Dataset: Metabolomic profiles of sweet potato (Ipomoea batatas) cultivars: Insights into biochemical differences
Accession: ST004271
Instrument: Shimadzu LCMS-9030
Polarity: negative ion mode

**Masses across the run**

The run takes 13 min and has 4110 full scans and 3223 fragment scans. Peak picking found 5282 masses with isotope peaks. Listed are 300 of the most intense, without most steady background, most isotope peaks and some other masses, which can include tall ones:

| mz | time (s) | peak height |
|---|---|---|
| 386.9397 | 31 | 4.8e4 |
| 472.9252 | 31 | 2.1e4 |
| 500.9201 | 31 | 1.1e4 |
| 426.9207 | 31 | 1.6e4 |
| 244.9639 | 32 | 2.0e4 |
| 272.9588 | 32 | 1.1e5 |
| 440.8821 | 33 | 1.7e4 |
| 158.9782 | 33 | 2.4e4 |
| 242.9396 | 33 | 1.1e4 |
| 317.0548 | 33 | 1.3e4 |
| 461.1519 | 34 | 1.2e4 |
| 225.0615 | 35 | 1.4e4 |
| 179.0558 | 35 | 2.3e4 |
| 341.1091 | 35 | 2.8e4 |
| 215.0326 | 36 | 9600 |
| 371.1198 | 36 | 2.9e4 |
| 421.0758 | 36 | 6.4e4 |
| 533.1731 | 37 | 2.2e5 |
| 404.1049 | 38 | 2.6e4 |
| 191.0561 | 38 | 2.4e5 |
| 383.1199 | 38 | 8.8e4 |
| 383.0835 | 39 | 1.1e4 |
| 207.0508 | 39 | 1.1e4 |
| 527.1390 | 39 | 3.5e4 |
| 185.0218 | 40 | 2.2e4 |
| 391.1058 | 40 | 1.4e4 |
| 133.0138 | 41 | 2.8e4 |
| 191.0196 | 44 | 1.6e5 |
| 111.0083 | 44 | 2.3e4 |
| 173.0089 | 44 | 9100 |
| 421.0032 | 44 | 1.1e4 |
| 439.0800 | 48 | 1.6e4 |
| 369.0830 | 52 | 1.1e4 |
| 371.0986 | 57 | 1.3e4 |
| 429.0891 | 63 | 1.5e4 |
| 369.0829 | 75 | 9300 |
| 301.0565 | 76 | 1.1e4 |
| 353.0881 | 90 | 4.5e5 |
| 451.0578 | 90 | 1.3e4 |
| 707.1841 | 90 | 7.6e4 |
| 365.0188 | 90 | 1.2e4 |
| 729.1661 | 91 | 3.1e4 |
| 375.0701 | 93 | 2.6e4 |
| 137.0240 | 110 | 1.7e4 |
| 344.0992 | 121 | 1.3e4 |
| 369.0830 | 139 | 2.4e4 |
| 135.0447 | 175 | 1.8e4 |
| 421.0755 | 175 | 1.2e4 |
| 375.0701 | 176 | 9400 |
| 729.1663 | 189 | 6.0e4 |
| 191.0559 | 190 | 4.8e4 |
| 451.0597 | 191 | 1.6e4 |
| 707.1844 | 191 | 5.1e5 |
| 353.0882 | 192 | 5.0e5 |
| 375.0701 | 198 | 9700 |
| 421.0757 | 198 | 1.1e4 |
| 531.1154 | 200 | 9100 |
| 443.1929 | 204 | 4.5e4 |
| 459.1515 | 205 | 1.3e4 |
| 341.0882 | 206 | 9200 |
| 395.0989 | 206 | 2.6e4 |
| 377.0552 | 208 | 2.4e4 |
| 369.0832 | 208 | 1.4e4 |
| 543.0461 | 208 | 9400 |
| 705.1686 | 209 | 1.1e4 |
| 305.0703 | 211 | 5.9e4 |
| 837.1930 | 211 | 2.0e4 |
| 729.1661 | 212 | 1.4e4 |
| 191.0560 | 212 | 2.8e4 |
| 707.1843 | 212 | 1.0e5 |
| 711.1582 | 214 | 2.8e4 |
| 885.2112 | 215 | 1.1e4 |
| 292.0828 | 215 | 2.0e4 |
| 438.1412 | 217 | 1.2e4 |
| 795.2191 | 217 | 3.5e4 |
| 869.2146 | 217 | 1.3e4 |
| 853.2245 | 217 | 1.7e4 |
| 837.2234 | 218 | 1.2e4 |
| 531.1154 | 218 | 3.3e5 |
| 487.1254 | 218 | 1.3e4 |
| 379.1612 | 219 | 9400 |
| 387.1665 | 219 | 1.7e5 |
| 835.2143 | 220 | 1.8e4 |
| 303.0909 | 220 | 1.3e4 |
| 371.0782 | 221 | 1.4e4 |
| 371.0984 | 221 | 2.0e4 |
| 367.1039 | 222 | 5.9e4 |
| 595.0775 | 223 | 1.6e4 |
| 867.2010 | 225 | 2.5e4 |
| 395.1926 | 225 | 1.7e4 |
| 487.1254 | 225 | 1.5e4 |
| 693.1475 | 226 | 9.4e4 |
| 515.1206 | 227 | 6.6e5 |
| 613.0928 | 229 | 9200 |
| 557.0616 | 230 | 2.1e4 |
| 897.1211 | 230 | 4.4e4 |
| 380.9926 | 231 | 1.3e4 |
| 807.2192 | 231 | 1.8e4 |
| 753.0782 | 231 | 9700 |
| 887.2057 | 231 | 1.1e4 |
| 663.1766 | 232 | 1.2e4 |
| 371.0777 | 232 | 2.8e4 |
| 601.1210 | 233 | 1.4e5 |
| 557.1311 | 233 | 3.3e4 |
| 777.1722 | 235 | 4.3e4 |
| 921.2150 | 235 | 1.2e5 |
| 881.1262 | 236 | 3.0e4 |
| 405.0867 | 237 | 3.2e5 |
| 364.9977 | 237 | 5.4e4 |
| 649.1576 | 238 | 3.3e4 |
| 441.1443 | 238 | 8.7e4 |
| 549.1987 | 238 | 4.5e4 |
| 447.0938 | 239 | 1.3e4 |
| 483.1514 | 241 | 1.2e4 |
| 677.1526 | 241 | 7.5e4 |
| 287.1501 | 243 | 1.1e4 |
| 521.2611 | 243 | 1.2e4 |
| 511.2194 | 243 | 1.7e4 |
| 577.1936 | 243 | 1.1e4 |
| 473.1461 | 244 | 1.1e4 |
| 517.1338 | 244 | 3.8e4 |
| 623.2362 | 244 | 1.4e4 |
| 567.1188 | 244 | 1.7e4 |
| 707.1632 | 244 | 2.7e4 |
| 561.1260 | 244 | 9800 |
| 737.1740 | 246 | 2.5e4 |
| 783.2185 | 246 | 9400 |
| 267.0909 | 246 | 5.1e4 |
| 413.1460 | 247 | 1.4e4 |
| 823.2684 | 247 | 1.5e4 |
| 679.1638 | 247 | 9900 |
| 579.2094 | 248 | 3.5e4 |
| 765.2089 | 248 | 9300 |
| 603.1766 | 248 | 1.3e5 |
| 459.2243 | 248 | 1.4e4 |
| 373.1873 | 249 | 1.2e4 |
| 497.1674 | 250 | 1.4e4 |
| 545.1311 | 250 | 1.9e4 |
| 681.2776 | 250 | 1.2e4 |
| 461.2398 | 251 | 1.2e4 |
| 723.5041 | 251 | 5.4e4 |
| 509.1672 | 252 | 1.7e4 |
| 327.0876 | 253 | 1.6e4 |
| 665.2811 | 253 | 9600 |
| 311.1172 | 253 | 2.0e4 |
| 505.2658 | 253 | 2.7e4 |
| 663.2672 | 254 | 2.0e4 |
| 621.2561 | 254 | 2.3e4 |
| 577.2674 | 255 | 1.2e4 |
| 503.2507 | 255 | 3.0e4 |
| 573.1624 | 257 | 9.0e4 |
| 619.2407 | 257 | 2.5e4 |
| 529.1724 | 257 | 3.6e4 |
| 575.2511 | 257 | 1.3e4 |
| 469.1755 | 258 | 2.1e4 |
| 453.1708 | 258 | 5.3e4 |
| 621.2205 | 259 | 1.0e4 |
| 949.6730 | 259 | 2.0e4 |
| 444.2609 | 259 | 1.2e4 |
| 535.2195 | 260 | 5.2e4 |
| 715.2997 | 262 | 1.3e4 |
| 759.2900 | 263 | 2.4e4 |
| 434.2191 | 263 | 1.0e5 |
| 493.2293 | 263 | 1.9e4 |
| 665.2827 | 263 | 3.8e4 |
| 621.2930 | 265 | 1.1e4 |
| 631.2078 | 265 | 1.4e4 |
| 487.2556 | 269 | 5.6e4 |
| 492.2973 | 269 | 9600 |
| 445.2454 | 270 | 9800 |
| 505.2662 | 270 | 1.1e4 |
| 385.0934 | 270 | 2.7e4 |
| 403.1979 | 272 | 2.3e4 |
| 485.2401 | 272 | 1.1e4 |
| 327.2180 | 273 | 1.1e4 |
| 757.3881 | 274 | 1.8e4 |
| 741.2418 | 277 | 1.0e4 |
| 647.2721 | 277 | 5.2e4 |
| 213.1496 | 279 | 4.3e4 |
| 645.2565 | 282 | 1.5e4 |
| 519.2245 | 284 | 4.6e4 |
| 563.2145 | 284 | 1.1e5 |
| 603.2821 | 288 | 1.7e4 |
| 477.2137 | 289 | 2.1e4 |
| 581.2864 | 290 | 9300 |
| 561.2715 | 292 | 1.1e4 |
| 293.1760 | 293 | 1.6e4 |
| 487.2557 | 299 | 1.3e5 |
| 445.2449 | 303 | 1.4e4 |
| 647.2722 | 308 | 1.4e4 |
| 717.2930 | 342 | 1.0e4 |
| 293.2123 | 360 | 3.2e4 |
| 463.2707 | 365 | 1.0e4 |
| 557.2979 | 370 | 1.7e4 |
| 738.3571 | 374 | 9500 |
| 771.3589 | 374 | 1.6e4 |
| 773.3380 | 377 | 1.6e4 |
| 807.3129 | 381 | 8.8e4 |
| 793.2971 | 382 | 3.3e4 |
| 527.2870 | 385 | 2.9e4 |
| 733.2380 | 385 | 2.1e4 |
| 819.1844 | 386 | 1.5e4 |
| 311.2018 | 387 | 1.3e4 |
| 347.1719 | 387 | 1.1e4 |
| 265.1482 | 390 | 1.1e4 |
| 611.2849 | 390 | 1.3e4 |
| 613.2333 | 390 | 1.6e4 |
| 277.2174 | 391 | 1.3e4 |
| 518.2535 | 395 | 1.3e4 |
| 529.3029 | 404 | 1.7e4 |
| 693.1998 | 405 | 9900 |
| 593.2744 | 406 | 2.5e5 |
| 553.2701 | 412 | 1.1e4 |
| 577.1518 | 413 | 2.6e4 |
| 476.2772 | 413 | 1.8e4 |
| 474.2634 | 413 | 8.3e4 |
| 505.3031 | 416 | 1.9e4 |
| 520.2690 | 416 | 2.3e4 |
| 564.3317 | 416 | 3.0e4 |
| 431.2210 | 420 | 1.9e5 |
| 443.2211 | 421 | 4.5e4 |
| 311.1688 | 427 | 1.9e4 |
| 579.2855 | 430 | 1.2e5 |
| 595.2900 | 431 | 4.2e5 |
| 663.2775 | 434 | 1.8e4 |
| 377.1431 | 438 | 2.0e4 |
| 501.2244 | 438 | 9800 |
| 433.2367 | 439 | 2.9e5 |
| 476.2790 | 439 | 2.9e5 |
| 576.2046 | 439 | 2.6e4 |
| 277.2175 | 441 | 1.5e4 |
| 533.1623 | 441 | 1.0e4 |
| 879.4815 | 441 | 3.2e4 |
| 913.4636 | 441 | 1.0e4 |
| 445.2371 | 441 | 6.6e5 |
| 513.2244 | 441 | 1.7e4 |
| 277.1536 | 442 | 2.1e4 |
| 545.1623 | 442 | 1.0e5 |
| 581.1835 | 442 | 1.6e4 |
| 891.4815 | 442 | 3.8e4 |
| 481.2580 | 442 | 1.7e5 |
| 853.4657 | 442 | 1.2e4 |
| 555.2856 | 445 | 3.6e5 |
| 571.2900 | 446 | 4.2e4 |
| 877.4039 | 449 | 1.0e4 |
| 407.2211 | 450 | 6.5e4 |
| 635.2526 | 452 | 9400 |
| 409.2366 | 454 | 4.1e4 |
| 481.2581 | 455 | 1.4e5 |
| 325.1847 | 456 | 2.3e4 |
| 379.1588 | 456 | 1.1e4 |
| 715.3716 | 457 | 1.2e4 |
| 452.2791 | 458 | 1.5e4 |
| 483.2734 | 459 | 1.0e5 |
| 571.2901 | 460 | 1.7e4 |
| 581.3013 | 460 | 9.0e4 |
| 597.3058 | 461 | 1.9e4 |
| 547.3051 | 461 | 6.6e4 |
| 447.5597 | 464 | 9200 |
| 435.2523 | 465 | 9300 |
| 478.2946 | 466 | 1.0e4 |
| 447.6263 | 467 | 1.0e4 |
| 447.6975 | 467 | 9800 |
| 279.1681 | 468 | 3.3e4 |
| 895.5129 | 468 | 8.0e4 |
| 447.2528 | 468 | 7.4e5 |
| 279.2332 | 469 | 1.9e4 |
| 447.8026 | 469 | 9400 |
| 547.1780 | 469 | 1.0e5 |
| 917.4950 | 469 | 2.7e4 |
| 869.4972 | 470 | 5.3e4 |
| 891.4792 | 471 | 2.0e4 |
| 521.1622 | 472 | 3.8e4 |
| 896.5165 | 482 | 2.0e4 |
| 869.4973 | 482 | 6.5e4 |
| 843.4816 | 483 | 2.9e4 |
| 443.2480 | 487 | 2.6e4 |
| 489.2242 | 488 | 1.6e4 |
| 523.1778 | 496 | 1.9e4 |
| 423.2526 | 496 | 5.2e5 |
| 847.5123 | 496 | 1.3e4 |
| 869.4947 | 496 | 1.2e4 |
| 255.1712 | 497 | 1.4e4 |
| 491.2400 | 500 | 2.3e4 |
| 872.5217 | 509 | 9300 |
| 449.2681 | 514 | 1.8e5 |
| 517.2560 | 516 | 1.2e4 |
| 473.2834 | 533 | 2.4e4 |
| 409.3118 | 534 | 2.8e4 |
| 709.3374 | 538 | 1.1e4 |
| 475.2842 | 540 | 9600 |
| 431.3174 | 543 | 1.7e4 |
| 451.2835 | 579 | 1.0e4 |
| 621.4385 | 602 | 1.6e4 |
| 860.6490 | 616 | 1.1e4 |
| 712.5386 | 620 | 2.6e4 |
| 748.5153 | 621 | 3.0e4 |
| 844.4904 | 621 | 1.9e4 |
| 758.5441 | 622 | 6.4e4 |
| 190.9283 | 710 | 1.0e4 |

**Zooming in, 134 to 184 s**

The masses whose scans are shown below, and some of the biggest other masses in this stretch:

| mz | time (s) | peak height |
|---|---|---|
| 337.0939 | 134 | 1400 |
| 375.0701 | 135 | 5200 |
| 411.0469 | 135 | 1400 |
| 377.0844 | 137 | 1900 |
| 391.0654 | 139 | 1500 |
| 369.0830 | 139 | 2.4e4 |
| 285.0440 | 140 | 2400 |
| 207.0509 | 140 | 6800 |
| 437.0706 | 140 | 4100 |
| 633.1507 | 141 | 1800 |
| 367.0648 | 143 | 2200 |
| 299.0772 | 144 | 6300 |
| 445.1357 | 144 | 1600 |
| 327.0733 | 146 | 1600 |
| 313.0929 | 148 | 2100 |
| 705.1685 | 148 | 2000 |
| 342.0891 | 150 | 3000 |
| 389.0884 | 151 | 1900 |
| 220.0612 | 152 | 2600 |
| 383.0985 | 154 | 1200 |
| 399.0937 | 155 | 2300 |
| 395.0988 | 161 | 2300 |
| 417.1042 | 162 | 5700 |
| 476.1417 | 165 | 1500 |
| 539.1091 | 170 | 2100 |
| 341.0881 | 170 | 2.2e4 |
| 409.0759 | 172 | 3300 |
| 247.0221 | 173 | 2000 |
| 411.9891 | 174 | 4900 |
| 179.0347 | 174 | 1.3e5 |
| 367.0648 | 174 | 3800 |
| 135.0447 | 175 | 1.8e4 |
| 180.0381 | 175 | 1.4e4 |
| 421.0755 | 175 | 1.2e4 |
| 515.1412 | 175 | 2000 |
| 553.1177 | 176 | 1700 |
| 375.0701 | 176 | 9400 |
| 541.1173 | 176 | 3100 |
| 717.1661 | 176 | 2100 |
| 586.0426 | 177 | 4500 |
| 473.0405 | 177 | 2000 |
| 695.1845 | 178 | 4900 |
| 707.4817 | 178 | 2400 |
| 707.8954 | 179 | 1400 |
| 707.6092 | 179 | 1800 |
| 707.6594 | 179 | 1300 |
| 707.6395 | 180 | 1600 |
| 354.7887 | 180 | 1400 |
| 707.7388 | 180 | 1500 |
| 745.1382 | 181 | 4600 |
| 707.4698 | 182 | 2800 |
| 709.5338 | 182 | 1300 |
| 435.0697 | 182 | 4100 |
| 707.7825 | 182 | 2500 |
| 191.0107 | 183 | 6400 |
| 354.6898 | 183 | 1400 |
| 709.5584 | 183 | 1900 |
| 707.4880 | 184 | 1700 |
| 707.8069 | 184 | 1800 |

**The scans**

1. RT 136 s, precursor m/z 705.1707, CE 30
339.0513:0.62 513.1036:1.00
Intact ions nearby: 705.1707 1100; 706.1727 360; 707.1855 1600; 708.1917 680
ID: Best ion formula, uncertain: C32H33O18-. A better scan would help confirm this. (p = 0.69).
Peaks: 339.0513 C18H11O7-; 513.1036 C25H21O12- loss of C7H12O6
Ranked candidates for C32H34O18 [M-H]-: O=C(OC1CC(O)(C(=O)O)CC(O)C1O)C1=Cc2cc(O)c(O)cc2C(c2ccc(O)c(O)c2)C1C(=O)OC1CC(O)(C(=O)O)CC(O)C1O: 25%; other: 75%

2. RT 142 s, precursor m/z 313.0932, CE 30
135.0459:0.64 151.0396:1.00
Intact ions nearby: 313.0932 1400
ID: Likely formula C14H18O8 ([M-H]-, ion C14H17O8-). (p = 0.92).
Peaks: 151.0396 C8H7O3- loss of C6H10O5

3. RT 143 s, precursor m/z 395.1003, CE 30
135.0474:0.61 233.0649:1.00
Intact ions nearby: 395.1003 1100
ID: Best ion formula, uncertain: C18H19O10-. A better scan would help confirm this.

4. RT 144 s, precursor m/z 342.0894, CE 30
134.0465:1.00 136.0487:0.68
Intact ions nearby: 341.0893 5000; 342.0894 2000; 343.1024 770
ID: Best ion formula, uncertain: C12H16N5O5S-. A better scan would help confirm this. (p = 0.74)

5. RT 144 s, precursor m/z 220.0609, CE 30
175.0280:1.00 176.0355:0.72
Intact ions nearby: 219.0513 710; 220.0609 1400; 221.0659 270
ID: Likely formula C11H11NO4 ([M-H]-, ion C11H10NO4-). A better scan would help confirm this. (p = 0.82).
Peaks: 175.0280 C9H5NO3-•; 176.0355 C9H6NO3- loss of C2H4O

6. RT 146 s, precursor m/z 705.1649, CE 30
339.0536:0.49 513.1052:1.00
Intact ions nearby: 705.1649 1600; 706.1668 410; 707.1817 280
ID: Best ion formula, uncertain: C32H33O18-. A better scan would help confirm this.

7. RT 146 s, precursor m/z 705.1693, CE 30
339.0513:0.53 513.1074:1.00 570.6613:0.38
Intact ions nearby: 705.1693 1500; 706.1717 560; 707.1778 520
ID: Best ion formula, uncertain: C32H33O18-. A better scan would help confirm this. (p = 0.69).
Peaks: 339.0513 C18H11O7-; 513.1074 C18H25O17- loss of C14H8O
Ranked candidates for C32H34O18 [M-H]-: O=C(OC1CC(O)(C(=O)O)CC(O)C1O)C1=Cc2cc(O)c(O)cc2C(c2ccc(O)c(O)c2)C1C(=O)OC1CC(O)(C(=O)O)CC(O)C1O: 25%; other: 75%

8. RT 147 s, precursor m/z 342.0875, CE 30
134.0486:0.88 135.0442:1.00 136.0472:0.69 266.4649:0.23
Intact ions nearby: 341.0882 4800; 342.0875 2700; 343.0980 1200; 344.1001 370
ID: Likely 5'-methylthioadenosine, CSCC1OC(n2cnc3c(N)ncnc32)C(O)C1O or a close isomer (C11H15N5O3S, [M+HCOO]-). A better scan would help confirm this. (p = 0.70).
Peaks: 134.0486 C7H6N2O-•; 135.0442 C8H7O2-

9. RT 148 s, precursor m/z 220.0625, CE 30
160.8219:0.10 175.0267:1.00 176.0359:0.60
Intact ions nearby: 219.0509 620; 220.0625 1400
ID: Likely formula C11H11NO4 ([M-H]-, ion C11H10NO4-). A better scan would help confirm this. (p = 0.79).
Peaks: 175.0267 C9H5NO3-•; 176.0359 C9H6NO3- loss of C2H4O

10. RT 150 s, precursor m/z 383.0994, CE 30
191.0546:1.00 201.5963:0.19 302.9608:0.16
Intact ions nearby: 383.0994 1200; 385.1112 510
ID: Ion formula C17H19O10-; adduct and structure open. A better scan would help confirm this.

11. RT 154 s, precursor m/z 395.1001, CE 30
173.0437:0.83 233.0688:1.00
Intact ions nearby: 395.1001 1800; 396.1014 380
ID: Best ion formula, uncertain: C18H19O10-. A better scan would help confirm this.

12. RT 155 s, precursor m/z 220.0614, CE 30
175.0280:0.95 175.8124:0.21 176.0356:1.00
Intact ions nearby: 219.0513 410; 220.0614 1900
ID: Likely formula C11H11NO4 ([M-H]-, ion C11H10NO4-). A better scan would help confirm this. (p = 0.82).
Peaks: 175.0280 C9H5NO3-•; 176.0356 C9H6NO3- loss of C2H4O

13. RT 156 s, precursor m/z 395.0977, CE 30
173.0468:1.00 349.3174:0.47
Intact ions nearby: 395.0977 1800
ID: Best ion formula, uncertain: C18H19O10-. A better scan would help confirm this.

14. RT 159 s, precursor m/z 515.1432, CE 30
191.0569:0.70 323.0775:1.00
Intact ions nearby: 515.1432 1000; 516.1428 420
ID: Best ion formula, uncertain: C22H27O14-. (p = 0.78).
Peaks: 323.0775 C15H15O8- loss of C7H12O6

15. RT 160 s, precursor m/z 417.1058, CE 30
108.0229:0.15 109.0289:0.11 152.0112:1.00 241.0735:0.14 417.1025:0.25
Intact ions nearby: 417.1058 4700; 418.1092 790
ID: [M-H]- of C17H22O12; a weak lead is O=C(O)c1cc(OC2OCC(O)C(O)C2OC2OCC(O)(CO)C2O)ccc1O or something close to it. (p = 0.52). Class: Organooxygen compounds.
Peaks: 109.0289 C6H5O2-; 152.0112 C7H4O4-•; 417.1025 precursor
Ranked candidates for C17H22O12 [M-H]-: O=C(O)c1cc(OC2OCC(O)C(O)C2OC2OCC(O)(CO)C2O)ccc1O: 30%; other: 70%

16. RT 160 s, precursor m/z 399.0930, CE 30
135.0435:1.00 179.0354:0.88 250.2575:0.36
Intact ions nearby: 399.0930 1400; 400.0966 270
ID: Best ion formula, uncertain: C17H19O11-. A better scan would help confirm this. Much of the strong signal is not assigned to this ion.

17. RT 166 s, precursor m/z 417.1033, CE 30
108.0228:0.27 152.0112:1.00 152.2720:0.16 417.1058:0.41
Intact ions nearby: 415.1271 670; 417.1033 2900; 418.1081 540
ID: [M-H]- of C17H22O12; a weak lead is O=C(O)c1cc(OC2OCC(O)C(O)C2OC2OCC(O)(CO)C2O)ccc1O or something close to it. (p = 0.52). Class: Organooxygen compounds.
Peaks: 152.0112 C7H4O4-•; 417.1058 precursor
Ranked candidates for C17H22O12 [M-H]-: O=C(O)c1cc(OC2OCC(O)C(O)C2OC2OCC(O)(CO)C2O)ccc1O: 30%; other: 70%

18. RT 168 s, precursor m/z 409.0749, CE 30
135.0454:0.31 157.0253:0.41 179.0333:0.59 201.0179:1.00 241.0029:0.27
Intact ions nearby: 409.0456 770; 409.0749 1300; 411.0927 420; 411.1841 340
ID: Best ion formula, uncertain: C16H18NaO11-. Another ion of the same compound would help confirm this.

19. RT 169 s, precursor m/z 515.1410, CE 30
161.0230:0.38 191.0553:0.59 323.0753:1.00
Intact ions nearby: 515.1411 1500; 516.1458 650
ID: Best ion formula, uncertain: C22H27O14-. A better scan would help confirm this. (p = 0.83).
Peaks: 191.0553 C7H11O6-; 323.0753 C15H15O8- loss of C7H12O6

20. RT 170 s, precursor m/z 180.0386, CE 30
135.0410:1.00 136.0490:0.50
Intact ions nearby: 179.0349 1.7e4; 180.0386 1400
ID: Best ion formula, uncertain: C9H7O4-. The selected precursor is its M+1 isotope peak.

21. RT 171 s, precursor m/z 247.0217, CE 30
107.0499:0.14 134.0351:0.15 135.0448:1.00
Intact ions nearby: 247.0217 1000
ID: Best ion formula, uncertain: C10H8NaO6-. Another ion of the same compound would help confirm this. (p = 0.74).
Peaks: 107.0499 C7H7O- loss of C3HNaO5; 135.0448 C8H7O2- loss of C2HNaO4

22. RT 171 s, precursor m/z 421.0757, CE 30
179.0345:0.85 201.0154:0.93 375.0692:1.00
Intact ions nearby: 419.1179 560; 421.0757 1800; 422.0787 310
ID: Best ion formula, uncertain: C17H18NaO11-. Another ion of the same compound would help confirm this. (p = 0.83).
Peaks: 179.0345 C9H7O4-; 375.0692 C16H16NaO9- loss of CH2O2

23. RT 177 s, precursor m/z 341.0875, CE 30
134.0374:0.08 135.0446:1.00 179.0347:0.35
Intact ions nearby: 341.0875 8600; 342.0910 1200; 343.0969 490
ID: Likely formula C15H18O9 ([M-H]-, ion C15H17O9-). (p = 0.99). Class: Organooxygen compounds.
Peaks: 135.0446 C8H7O2-; 179.0347 C9H7O4- loss of C6H10O5
Ranked candidates for C15H18O9 [M-H]-: Glucocaffeic acid, O=C(O)C=Cc1ccc(OC2OC(CO)C(O)C(O)C2O)c(O)c1: 10%; Caffeic acid hexoside, O=C(C=Cc1ccc(O)c(O)c1)OC1OC(CO)C(O)C(O)C1O: 10%; Caffeic acid 3-glucoside, O=C(O)C=Cc1ccc(O)c(OC2OC(CO)C(O)C(O)C2O)c1: 6%; other: 74%

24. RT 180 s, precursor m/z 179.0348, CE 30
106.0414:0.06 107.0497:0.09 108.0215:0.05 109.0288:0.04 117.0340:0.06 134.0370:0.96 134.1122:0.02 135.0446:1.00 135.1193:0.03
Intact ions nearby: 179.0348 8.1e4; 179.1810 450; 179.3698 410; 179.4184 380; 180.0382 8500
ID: Caffeic acid, C9H8O4, [M-H]-, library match (level 2). SMILES c1(O)cc(C=CC(=O)O)ccc1O Stereochemistry is not determined. (Phenylpropanoids and polyketides > Cinnamic acids and derivatives).
Peaks: 107.0497 C7H7O- loss of C2O3; 109.0288 C6H5O2- (*c1ccc(O)c(O)c1); 117.0340 C8H5O- loss of CH2O3; 134.0370 C8H6O2-•; 135.0446 C8H7O2- loss of CO2

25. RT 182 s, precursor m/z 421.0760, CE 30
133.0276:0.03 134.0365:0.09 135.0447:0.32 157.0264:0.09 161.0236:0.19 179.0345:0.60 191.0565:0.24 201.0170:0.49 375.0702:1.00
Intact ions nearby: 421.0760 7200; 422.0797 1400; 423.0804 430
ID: Ion formula C17H18NaO11-; adduct and structure open. (p = 0.92). Class: Cinnamic acids and derivatives. Another ion of the same compound would help confirm this.
Peaks: 135.0447 C8H7O2-; 157.0264 C8H6NaO2-; 161.0236 C9H5O3-; 179.0345 C9H7O4-; 191.0565 C7H11O6-; 201.0170 C9H6NaO4-; 375.0702 C16H16NaO9- loss of CH2O2

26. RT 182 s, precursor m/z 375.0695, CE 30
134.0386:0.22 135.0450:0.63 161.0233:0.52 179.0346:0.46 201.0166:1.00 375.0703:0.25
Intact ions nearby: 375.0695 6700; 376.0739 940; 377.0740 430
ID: Comes out with scan 22, which has this ion among its fragments, so it may be a piece formed before the scan. Going by this scan only: [M+Na-2H]- of C16H18O9, probably Chlorogenic Acid, O=C(C=Cc1ccc(O)c(O)c1)OC1CC(O)(C(=O)O)CC(O)C1O. (p = 0.77). Class: Cinnamic acids and derivatives. Another ion of the same compound would help confirm this.
Peaks: 135.0450 C8H7O2- (*C=Cc1ccc(O)c(O)c1); 161.0233 C9H5O3- (*C(=O)C=Cc1ccc(O)c(O)c1); 179.0346 C9H7O4- caffeate; 201.0166 C9H6NaO4- loss of C7H10O5; 375.0703 precursor

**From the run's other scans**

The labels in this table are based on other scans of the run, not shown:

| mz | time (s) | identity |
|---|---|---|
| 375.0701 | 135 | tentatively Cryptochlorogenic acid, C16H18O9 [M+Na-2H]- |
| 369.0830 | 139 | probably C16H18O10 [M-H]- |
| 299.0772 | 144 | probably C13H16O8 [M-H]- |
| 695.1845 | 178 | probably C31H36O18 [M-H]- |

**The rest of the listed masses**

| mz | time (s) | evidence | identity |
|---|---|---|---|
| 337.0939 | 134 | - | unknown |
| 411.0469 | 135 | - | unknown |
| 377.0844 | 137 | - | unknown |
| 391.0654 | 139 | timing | probably [M+Na-2H]- of the molecule that gives 369.0830 (C16H18O10) |
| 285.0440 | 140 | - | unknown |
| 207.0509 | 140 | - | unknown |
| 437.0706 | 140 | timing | probably [M-H+HCOONa]- of the molecule that gives 369.0830 (C16H18O10) |
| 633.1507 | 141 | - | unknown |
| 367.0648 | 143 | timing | probably [M-H+HCOONa]- of the molecule that gives 299.0772 (C13H16O8) |
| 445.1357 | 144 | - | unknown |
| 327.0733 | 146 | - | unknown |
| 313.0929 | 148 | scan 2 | probably C14H18O8 [M-H]- |
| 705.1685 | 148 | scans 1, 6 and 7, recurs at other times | tentatively C32H33O18- (perhaps background, or a peak's tail) |
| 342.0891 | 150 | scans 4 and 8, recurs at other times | likely 5'-methylthioadenosine or an isomer, C11H15N5O3S [M+HCOO]- (perhaps background, or a peak's tail) |
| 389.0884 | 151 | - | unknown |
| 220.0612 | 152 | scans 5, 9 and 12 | probably C11H11NO4 [M-H]- |
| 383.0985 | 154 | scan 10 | probably C17H19O10- |
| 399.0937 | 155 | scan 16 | tentatively C17H19O11- (the spectrum may be mixed) |
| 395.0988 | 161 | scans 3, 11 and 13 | tentatively C18H19O10- |
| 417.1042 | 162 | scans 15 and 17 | tentatively O=C(O)c1cc(OC2OCC(O)C(O)C2OC2OCC(O)(CO)C2O)ccc1O or an isomer, C17H22O12 [M-H]- |
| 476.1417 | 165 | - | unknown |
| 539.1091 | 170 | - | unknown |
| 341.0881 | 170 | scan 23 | probably C15H18O9 [M-H]- |
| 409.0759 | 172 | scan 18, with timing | probably [M-H+HCOONa]- of the molecule that gives 341.0881 (C15H18O9) |
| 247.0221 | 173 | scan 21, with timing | probably [M-H+HCOONa]- of the molecule that gives 179.0347 (putatively Caffeic acid) |
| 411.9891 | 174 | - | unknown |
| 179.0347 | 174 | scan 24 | putatively Caffeic acid, C9H8O4 [M-H]- |
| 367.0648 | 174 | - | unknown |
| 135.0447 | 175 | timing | probably an in-source fragment of the molecule that gives 179.0347 (putatively Caffeic acid) |
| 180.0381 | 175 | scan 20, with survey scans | probably an isotope peak of 179.0347 |
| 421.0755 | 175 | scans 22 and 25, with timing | probably [M-H+HCOONa]- of the molecule that gives 375.0701 (likely Chlorogenic Acid) |
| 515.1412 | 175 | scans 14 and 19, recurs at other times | tentatively C22H27O14- (perhaps background, or a peak's tail) |
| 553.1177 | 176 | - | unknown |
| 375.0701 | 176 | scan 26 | likely Chlorogenic Acid, C16H18O9 [M+Na-2H]- |
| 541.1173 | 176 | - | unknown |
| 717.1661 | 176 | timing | probably [M+Na-2H]- of the molecule that gives 695.1845 (C31H36O18) |
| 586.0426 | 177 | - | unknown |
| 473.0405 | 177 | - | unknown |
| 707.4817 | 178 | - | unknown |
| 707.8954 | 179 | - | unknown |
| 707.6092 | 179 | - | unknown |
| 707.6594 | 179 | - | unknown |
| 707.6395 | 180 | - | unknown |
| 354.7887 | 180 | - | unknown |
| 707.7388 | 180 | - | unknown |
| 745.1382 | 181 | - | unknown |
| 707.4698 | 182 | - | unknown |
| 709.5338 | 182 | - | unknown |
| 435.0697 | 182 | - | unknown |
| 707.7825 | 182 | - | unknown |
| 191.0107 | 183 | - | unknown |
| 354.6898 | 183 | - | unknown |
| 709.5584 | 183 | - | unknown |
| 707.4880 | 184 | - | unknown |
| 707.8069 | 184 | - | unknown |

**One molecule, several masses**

- At 139 s, 3 masses probably come from one molecule, C16H18O10: 369.0830 [M-H]-, 391.0654 [M+Na-2H]- and 437.0706 [M-H+HCOONa]-.
- At 144 s, 2 masses probably come from one molecule, C13H16O8: 299.0772 [M-H]- and 367.0648 [M-H+HCOONa]-.
- At 170 s, 2 masses probably come from one molecule, C15H18O9: 341.0881 [M-H]- and 409.0759 [M-H+HCOONa]-.
- At 174 s, 3 masses probably come from one molecule, putatively Caffeic acid (C9H8O4): 179.0347 [M-H]-, 247.0221 [M-H+HCOONa]- and 135.0447 fragment.
- At 176 s, 2 masses probably come from one molecule, likely Chlorogenic Acid (C16H18O9): 375.0701 [M+Na-2H]- and 421.0755 [M-H+HCOONa]-.
- At 178 s, 2 masses probably come from one molecule, C31H36O18: 695.1845 [M-H]- and 717.1661 [M+Na-2H]-.